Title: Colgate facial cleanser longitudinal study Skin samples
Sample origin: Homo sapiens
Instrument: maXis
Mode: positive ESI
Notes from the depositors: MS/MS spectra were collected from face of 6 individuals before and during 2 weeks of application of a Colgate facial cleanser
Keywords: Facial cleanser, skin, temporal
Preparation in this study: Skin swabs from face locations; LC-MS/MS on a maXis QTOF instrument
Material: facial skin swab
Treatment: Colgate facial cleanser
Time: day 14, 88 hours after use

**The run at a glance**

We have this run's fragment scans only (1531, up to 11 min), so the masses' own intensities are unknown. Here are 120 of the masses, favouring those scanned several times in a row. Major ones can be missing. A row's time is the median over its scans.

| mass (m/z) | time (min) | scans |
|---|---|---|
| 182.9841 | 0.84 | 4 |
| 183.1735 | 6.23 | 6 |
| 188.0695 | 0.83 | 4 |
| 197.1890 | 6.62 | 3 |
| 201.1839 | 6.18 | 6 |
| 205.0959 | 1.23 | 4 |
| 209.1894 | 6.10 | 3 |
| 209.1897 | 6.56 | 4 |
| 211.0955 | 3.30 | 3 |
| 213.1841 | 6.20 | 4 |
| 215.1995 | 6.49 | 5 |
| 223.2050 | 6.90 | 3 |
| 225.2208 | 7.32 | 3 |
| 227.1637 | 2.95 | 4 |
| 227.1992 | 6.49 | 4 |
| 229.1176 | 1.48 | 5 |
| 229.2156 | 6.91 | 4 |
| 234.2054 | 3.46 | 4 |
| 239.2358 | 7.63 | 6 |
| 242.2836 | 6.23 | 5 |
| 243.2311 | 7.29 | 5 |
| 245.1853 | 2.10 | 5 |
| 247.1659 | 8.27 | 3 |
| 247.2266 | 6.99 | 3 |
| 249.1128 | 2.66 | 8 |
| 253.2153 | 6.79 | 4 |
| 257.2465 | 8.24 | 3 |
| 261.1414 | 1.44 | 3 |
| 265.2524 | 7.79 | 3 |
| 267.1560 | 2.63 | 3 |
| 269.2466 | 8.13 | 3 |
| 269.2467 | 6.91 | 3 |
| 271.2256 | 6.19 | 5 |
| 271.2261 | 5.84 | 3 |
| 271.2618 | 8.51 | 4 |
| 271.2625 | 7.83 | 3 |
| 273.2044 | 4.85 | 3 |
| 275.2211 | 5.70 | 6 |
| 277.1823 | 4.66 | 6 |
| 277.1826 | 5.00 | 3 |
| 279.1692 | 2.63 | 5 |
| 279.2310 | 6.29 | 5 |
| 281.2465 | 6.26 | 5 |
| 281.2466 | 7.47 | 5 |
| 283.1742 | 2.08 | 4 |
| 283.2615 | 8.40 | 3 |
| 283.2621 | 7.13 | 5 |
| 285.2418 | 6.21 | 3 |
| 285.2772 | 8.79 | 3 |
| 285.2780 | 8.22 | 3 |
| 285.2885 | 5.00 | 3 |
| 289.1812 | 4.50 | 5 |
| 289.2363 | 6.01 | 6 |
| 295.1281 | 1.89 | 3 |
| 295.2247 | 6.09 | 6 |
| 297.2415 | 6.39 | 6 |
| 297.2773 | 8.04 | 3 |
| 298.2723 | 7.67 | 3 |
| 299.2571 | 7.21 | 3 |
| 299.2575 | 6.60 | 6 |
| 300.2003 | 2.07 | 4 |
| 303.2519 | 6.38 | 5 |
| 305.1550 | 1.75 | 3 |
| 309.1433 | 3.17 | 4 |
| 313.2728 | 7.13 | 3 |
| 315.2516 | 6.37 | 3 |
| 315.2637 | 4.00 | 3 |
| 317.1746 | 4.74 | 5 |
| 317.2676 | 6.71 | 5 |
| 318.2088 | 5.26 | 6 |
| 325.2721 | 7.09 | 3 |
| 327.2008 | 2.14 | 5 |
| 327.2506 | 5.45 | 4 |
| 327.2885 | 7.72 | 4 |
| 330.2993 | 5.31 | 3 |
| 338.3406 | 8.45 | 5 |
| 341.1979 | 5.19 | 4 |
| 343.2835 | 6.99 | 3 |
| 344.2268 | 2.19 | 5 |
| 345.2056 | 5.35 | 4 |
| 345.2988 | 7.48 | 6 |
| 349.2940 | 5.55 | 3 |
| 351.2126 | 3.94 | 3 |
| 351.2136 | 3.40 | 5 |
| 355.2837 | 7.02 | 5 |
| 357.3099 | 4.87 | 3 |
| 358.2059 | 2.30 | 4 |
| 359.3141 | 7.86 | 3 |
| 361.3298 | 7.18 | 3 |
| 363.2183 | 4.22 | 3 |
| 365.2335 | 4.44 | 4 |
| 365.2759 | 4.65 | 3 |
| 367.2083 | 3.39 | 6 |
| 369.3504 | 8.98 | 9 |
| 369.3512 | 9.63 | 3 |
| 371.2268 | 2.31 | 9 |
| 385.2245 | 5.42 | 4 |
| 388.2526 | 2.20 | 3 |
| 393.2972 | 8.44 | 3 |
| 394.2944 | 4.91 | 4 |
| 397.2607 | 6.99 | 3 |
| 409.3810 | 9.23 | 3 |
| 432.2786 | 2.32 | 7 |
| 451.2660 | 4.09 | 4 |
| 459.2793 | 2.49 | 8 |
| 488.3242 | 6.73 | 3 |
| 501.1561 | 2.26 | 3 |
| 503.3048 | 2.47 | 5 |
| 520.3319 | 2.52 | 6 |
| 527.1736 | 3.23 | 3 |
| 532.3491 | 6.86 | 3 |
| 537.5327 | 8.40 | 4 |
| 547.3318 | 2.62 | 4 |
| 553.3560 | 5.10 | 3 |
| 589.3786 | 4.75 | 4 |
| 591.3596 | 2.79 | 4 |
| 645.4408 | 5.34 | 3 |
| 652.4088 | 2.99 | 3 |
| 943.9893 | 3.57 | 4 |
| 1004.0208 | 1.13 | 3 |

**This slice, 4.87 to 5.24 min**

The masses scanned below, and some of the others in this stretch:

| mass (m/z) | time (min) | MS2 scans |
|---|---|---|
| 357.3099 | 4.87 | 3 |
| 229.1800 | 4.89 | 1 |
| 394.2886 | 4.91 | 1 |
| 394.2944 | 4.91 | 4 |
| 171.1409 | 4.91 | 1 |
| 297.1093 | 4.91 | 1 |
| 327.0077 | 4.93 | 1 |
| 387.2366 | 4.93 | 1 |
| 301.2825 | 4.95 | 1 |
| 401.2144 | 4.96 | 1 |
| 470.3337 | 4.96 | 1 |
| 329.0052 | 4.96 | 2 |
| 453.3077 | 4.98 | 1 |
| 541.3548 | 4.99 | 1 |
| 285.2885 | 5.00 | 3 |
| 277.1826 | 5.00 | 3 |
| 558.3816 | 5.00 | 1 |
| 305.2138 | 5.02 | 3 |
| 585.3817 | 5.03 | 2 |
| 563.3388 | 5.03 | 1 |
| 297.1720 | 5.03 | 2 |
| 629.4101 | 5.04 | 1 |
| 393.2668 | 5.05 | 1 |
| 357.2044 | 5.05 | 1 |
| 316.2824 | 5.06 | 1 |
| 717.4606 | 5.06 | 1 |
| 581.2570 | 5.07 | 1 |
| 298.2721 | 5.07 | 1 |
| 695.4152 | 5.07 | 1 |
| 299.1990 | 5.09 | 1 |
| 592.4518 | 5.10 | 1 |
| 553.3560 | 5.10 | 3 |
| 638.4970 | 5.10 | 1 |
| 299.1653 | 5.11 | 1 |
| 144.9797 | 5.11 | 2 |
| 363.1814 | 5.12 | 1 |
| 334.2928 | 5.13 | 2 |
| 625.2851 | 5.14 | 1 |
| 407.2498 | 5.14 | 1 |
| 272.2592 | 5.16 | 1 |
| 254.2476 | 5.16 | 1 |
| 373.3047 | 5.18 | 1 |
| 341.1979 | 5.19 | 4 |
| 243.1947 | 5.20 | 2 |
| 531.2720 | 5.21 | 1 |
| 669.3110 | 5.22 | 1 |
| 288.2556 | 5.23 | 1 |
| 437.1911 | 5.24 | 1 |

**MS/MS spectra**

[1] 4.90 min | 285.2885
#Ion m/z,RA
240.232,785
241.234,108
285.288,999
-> [M+H]+ of C17H36N2O; probably N-[3-(Dimethylamino)propyl]dodecanamide, CCCCCCCCCCCC(=O)NCCCN(C)C or a near isomer. Estimated probability 0.90. Class: Fatty Acyls.
Peaks: m/z 240.232 C15H30NO+; m/z 285.288 C17H37N2O+ (precursor)

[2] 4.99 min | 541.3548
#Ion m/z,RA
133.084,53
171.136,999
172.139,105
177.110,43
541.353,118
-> Tentatively CCCCCCCC(=O)OCCOCCOCCOCCOCCOCCOCCOCCOCCO (C26H52O11, [M+H]+). Estimated probability 0.52. Class: Fatty Acyls.
Peaks: m/z 171.136 C10H19O2+; m/z 177.110 C8H17O4+; m/z 541.353 C26H53O11+ (precursor)
Chance of each structure for C26H52O11 [M+H]+: CCCCCCCC(=O)OCCOCCOCCOCCOCCOCCOCCOCCOCCO: 0.52; CCCCC(CC)C(=O)OCCOCCOCCOCCOCCOCCOCCOCCOCCO: 0.14; none of these: 0.34

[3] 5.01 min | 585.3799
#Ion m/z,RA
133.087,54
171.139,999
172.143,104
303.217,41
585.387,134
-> Tentative composition C28H57O12+. A better scan would help confirm this.

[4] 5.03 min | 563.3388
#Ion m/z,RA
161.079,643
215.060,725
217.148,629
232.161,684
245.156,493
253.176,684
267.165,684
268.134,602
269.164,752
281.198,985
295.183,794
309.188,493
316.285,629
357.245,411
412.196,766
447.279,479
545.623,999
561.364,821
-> Elutes with scan 2, and the two masses fit one molecule, C26H52O11, as [M+H]+ there and [M+Na]+ here. So this ion is probably C26H52NaO11+.

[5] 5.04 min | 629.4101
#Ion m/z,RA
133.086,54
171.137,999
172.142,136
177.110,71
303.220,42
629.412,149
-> Tentatively CCCCCCCC(=O)OCCOCCOCCOCCOCCOCCOCCOCCOCCOCCOCCO (C30H60O13, [M+H]+). Estimated probability 0.68. Class: Fatty Acyls.
Peaks: m/z 133.086 C6H13O3+; m/z 171.137 C10H19O2+; m/z 177.110 C8H17O4+; m/z 629.412 C30H61O13+ (precursor)
Chance of each structure for C30H60O13 [M+H]+: CCCCCCCC(=O)OCCOCCOCCOCCOCCOCCOCCOCCOCCOCCOCCO: 0.68; CCCCC(CC)C(=O)OCCOCCOCCOCCOCCOCCOCCOCCOCCOCCOCCO: 0.07; none of these: 0.25

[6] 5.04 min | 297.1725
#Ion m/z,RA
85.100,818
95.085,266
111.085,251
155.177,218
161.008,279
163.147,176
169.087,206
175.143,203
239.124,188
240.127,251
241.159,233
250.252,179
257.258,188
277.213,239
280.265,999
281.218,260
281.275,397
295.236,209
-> Fragments with one fitting formula: 163.147 C12H19+, 95.085 C7H11+, 85.100 C6H13+.

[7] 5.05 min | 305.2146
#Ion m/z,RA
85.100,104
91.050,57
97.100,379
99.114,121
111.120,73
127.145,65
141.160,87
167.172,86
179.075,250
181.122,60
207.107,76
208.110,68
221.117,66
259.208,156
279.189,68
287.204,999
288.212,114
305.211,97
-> Tentative composition C16H33O3S+. A better scan would help confirm this. Estimated probability 0.77.
Peaks: m/z 85.100 C6H13+; m/z 97.100 C7H13+; m/z 259.208 C15H31OS+; m/z 287.204 C16H31O2S+; m/z 305.211 C16H33O3S+ (precursor)

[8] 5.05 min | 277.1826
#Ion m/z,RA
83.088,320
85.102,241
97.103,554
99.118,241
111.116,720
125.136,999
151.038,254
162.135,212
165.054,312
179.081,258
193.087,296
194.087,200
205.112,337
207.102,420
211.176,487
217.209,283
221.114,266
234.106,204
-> Fragments with one fitting formula: 111.116 C8H15+, 85.102 C6H13+.

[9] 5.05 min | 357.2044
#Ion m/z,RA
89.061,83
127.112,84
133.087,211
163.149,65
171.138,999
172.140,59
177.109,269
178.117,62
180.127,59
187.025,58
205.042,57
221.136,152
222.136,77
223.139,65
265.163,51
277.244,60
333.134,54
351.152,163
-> Tentative composition C20H30NaO4+. This ion alone may not settle the call. Estimated probability 0.70.
Peaks: m/z 127.112 C8H15O+; m/z 171.138 C10H19O2+

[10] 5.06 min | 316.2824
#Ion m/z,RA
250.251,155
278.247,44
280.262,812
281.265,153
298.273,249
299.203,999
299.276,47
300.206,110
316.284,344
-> Ion C18H38NO3+, likely [M+H]+ of C18H37NO3; structure open.

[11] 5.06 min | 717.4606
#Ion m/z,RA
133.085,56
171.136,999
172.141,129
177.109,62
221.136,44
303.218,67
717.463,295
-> Likely CCCCCCCC(=O)OCCOCCOCCOCCOCCOCCOCCOCCOCCOCCOCCOCCOCCO (C34H68O15, [M+H]+). Estimated probability 0.73.
Peaks: m/z 133.085 C6H13O3+; m/z 171.136 C10H19O2+; m/z 221.136 C10H21O5+; m/z 717.463 C34H69O15+ (precursor)
Chance of each structure for C34H68O15 [M+H]+: CCCCCCCC(=O)OCCOCCOCCOCCOCCOCCOCCOCCOCCOCCOCCOCCOCCO: 0.73; none of these: 0.27

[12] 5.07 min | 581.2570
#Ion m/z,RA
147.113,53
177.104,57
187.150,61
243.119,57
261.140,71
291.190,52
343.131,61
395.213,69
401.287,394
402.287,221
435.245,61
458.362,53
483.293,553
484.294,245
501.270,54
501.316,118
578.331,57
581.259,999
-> Tentative composition C24H46NaO12S+. A better scan would help confirm this. Estimated probability 0.71.
Peaks: m/z 187.150 C11H23S+; m/z 291.190 C16H28NaO3+; m/z 483.293 C24H44NaO8+; m/z 501.270 C22H45O10S+; m/z 581.259 C24H46NaO12S+ (precursor)

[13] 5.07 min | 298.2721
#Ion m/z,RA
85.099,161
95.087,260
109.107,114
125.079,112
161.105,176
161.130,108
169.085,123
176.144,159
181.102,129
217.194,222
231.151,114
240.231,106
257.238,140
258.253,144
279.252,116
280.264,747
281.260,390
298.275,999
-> Tentative composition C18H36NO2+.

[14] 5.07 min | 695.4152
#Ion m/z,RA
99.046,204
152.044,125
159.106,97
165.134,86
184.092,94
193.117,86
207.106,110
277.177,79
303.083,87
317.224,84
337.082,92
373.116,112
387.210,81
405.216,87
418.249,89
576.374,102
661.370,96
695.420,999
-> Tentative composition C32H64NaO14+. This ion alone may not settle the call.

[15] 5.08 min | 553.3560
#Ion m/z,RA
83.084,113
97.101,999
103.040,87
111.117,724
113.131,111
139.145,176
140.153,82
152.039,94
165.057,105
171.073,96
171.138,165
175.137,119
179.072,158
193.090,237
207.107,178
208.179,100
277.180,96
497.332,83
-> Tentative composition C31H53O6S+. Estimated probability 0.60.
Peaks: m/z 83.084 C6H11+; m/z 97.101 C7H13+; m/z 111.117 C8H15+; m/z 113.131 C8H17+; m/z 165.057 C6H13O3S+; m/z 171.138 C10H19O2+; m/z 179.072 C7H15O3S+; m/z 193.090 C8H17O3S+

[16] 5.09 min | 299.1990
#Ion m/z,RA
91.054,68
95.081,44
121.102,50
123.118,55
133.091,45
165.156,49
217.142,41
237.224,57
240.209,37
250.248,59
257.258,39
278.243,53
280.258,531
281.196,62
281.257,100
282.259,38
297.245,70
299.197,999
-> Tentative composition C20H27O2+. This ion alone may not settle the call.

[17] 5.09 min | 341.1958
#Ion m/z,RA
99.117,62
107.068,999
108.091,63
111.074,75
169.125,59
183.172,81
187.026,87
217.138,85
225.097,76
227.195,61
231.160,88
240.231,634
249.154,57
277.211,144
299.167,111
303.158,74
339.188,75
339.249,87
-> Tentative composition C15H33O6S+. A better scan would help confirm this. Some main peaks are unassigned, so the spectrum may be mixed.

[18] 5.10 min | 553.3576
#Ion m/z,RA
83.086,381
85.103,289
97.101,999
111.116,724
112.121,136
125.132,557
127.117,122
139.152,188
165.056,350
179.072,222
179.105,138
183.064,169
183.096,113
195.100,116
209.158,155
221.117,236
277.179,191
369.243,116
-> Ranked ion formulas (unconfirmed): C28H49N4O7+, score 0.12. Fragments with one fitting formula: 125.132 C9H17+, 111.116 C8H15+, 97.101 C7H13+, 83.086 C6H11+.

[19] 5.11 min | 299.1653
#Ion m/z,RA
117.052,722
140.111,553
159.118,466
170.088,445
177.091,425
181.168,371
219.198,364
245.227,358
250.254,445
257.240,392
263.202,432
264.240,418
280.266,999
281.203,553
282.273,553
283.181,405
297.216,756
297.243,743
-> Tentative composition C19H23O3+. A better scan would help confirm this. Some main peaks are unassigned, so the spectrum may be mixed.

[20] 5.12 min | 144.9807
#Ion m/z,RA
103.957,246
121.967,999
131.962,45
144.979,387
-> Likely inorganic or metal-containing ion. Estimated probability 0.80.

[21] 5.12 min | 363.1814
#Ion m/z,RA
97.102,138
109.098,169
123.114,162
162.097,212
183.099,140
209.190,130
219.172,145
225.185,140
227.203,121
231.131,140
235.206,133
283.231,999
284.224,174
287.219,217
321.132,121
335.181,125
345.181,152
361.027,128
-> Tentative composition C15H32NaO6S+. A better scan would help confirm this. Some main peaks are unassigned, so the spectrum may be mixed.

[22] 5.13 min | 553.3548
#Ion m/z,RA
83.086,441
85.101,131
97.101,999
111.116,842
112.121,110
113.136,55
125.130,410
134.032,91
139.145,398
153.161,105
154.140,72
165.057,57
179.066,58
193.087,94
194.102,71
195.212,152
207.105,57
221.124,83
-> Fragments with one fitting formula: 111.116 C8H15+, 97.101 C7H13+, 85.101 C6H13+, 83.086 C6H11+.

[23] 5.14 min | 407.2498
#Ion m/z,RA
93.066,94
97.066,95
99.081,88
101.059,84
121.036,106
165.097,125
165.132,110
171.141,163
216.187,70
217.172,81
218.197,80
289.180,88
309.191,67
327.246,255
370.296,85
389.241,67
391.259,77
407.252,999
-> Fragments with one fitting formula: 99.081 C6H11O+.

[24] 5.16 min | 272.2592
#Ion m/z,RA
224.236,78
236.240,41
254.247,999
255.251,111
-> Ion C16H34NO2+, likely [M+H]+ of C16H33NO2; structure open. A better scan would help confirm this. Estimated probability 0.88.
Peaks: m/z 224.236 C15H30N+; m/z 254.247 C16H32NO+

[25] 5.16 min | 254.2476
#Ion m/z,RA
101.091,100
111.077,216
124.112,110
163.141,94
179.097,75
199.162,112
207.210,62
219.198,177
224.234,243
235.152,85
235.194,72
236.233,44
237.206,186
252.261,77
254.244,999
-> Tentative composition C16H32NO+.

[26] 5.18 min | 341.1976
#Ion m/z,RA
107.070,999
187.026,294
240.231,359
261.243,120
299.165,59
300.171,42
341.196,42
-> [M+H]+ of C15H32O6S; a weak lead is 2-(2-undecoxyethoxy)ethyl hydrogen sulfate, CCCCCCCCCCCOCCOCCOS(=O)(=O)O or something close to it. Estimated probability 0.60. Class: Organic sulfuric acids and derivatives. A better scan would help confirm this.
Peaks: m/z 107.070 C4H11O3+; m/z 187.026 C4H11O6S+; m/z 261.243 C15H33O3+; m/z 341.196 C15H33O6S+ (precursor)

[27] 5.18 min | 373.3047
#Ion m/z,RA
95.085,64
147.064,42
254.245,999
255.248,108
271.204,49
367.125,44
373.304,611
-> [M+H]+ of C20H40N2O4; a weak lead is CCCCCCCCCCCCCC(=O)NCCN(CCO)CC(=O)O or something close to it. Estimated probability 0.69. Class: Carboxylic acids and derivatives.
Peaks: m/z 95.085 C7H11+; m/z 147.064 C6H11O4+; m/z 254.245 C16H32NO+; m/z 373.304 C20H41N2O4+ (precursor)

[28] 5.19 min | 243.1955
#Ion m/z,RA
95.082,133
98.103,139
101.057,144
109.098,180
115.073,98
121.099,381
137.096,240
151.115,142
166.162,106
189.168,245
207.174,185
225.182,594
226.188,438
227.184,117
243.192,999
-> Precursor loses 2 H2O to 207.174.

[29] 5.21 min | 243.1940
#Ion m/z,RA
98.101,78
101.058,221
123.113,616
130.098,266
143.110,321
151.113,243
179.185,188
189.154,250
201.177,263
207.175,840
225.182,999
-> Tentative composition C14H27O3+. A better scan would help confirm this. Estimated probability 0.86.
Peaks: m/z 101.058 C5H9O2+; m/z 207.175 C14H23O+; m/z 225.182 C14H25O2+
Chance of each structure for C14H26O3 [M+H]+: CCC(C)C1OC2CCC(O)OC2C(C)C1C: 0.14; 5-hydroxy-14-methyl-oxacyclotetradecan-2-one, CC1CCCCCCCCC(O)CCC(=O)O1: 0.05; 4-hydroxy-14-methyl-oxacyclotetradecan-2-one, CC1CCCCCCCCCC(O)CC(=O)O1: 0.05; none of these: 0.76

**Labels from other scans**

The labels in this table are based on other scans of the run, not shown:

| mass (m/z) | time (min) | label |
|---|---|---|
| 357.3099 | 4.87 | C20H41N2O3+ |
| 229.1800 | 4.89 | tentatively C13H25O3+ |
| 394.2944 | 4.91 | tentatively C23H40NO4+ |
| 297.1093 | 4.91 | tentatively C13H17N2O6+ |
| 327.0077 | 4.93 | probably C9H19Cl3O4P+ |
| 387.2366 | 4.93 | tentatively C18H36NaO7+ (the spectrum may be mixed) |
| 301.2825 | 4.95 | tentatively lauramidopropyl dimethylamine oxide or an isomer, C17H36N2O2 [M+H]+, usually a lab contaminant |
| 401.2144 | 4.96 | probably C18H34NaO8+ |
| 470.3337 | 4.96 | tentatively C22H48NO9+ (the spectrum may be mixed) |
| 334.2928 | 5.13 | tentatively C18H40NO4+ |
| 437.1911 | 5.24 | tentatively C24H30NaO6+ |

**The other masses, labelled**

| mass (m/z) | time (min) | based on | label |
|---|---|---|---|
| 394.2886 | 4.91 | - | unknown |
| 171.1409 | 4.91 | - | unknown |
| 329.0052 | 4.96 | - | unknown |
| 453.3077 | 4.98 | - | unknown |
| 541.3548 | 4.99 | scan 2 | tentatively CCCCCCCC(=O)OCCOCCOCCOCCOCCOCCOCCOCCOCCO, C26H52O11 [M+H]+, usually a lab contaminant |
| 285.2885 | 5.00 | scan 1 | likely N-[3-(Dimethylamino)propyl]dodecanamide or an isomer, C17H36N2O [M+H]+, usually a lab contaminant |
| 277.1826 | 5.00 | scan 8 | unknown |
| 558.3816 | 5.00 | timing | probably [M+NH4]+ of the molecule that gives 541.3548 (tentatively CCCCCCCC(=O)OCCOCCOCCOCCOCCOCCOCCOCCOCCO), usually a lab contaminant |
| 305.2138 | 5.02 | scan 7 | tentatively C16H33O3S+ |
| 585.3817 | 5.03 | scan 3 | tentatively C28H57O12+ |
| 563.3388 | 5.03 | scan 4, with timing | probably [M+Na]+ of the molecule that gives 541.3548 (tentatively CCCCCCCC(=O)OCCOCCOCCOCCOCCOCCOCCOCCOCCO), usually a lab contaminant |
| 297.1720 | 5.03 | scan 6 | unknown |
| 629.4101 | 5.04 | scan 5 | tentatively CCCCCCCC(=O)OCCOCCOCCOCCOCCOCCOCCOCCOCCOCCOCCO, C30H60O13 [M+H]+, usually a lab contaminant |
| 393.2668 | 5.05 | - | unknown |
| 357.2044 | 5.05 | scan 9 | tentatively C20H30NaO4+ |
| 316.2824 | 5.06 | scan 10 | probably C18H37NO3 [M+H]+ |
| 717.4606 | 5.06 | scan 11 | likely CCCCCCCC(=O)OCCOCCOCCOCCOCCOCCOCCOCCOCCOCCOCCOCCOCCO, C34H68O15 [M+H]+, usually a lab contaminant |
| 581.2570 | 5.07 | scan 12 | tentatively C24H46NaO12S+ |
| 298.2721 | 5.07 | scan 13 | tentatively C18H36NO2+ |
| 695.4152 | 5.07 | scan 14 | tentatively C32H64NaO14+ |
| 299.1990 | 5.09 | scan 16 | tentatively C20H27O2+ |
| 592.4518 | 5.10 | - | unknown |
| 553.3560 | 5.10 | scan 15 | tentatively C31H53O6S+ |
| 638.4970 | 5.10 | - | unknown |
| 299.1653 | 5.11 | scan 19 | tentatively C19H23O3+ (the spectrum may be mixed) |
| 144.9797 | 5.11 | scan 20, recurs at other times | probably an inorganic or metal-containing ion (perhaps background, or a peak's tail) |
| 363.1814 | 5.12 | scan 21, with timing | probably [M+Na]+ of the molecule that gives 341.1979 (tentatively 2-(2-undecoxyethoxy)ethyl hydrogen sulfate or an isomer), usually a lab contaminant |
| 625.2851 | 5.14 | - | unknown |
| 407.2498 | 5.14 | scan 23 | unknown |
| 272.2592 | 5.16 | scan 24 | probably C16H33NO2 [M+H]+ |
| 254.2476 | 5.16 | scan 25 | tentatively C16H32NO+ |
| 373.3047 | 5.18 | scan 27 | tentatively CCCCCCCCCCCCCC(=O)NCCN(CCO)CC(=O)O or an isomer, C20H40N2O4 [M+H]+, usually a lab contaminant |
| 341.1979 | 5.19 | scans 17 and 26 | tentatively 2-(2-undecoxyethoxy)ethyl hydrogen sulfate or an isomer, C15H32O6S [M+H]+, usually a lab contaminant |
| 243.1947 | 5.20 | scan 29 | tentatively C14H27O3+ |
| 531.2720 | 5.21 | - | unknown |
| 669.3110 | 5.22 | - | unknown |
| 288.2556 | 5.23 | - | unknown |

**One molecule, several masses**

- At 4.99 min, 3 masses probably come from one molecule, tentatively CCCCCCCC(=O)OCCOCCOCCOCCOCCOCCOCCOCCOCCO (C26H52O11), usually a lab contaminant: 541.3548 [M+H]+, 563.3388 [M+Na]+ and 558.3816 [M+NH4]+.
- At 5.19 min, 2 masses probably come from one molecule, tentatively 2-(2-undecoxyethoxy)ethyl hydrogen sulfate or an isomer (C15H32O6S), usually a lab contaminant: 341.1979 [M+H]+ and 363.1814 [M+Na]+.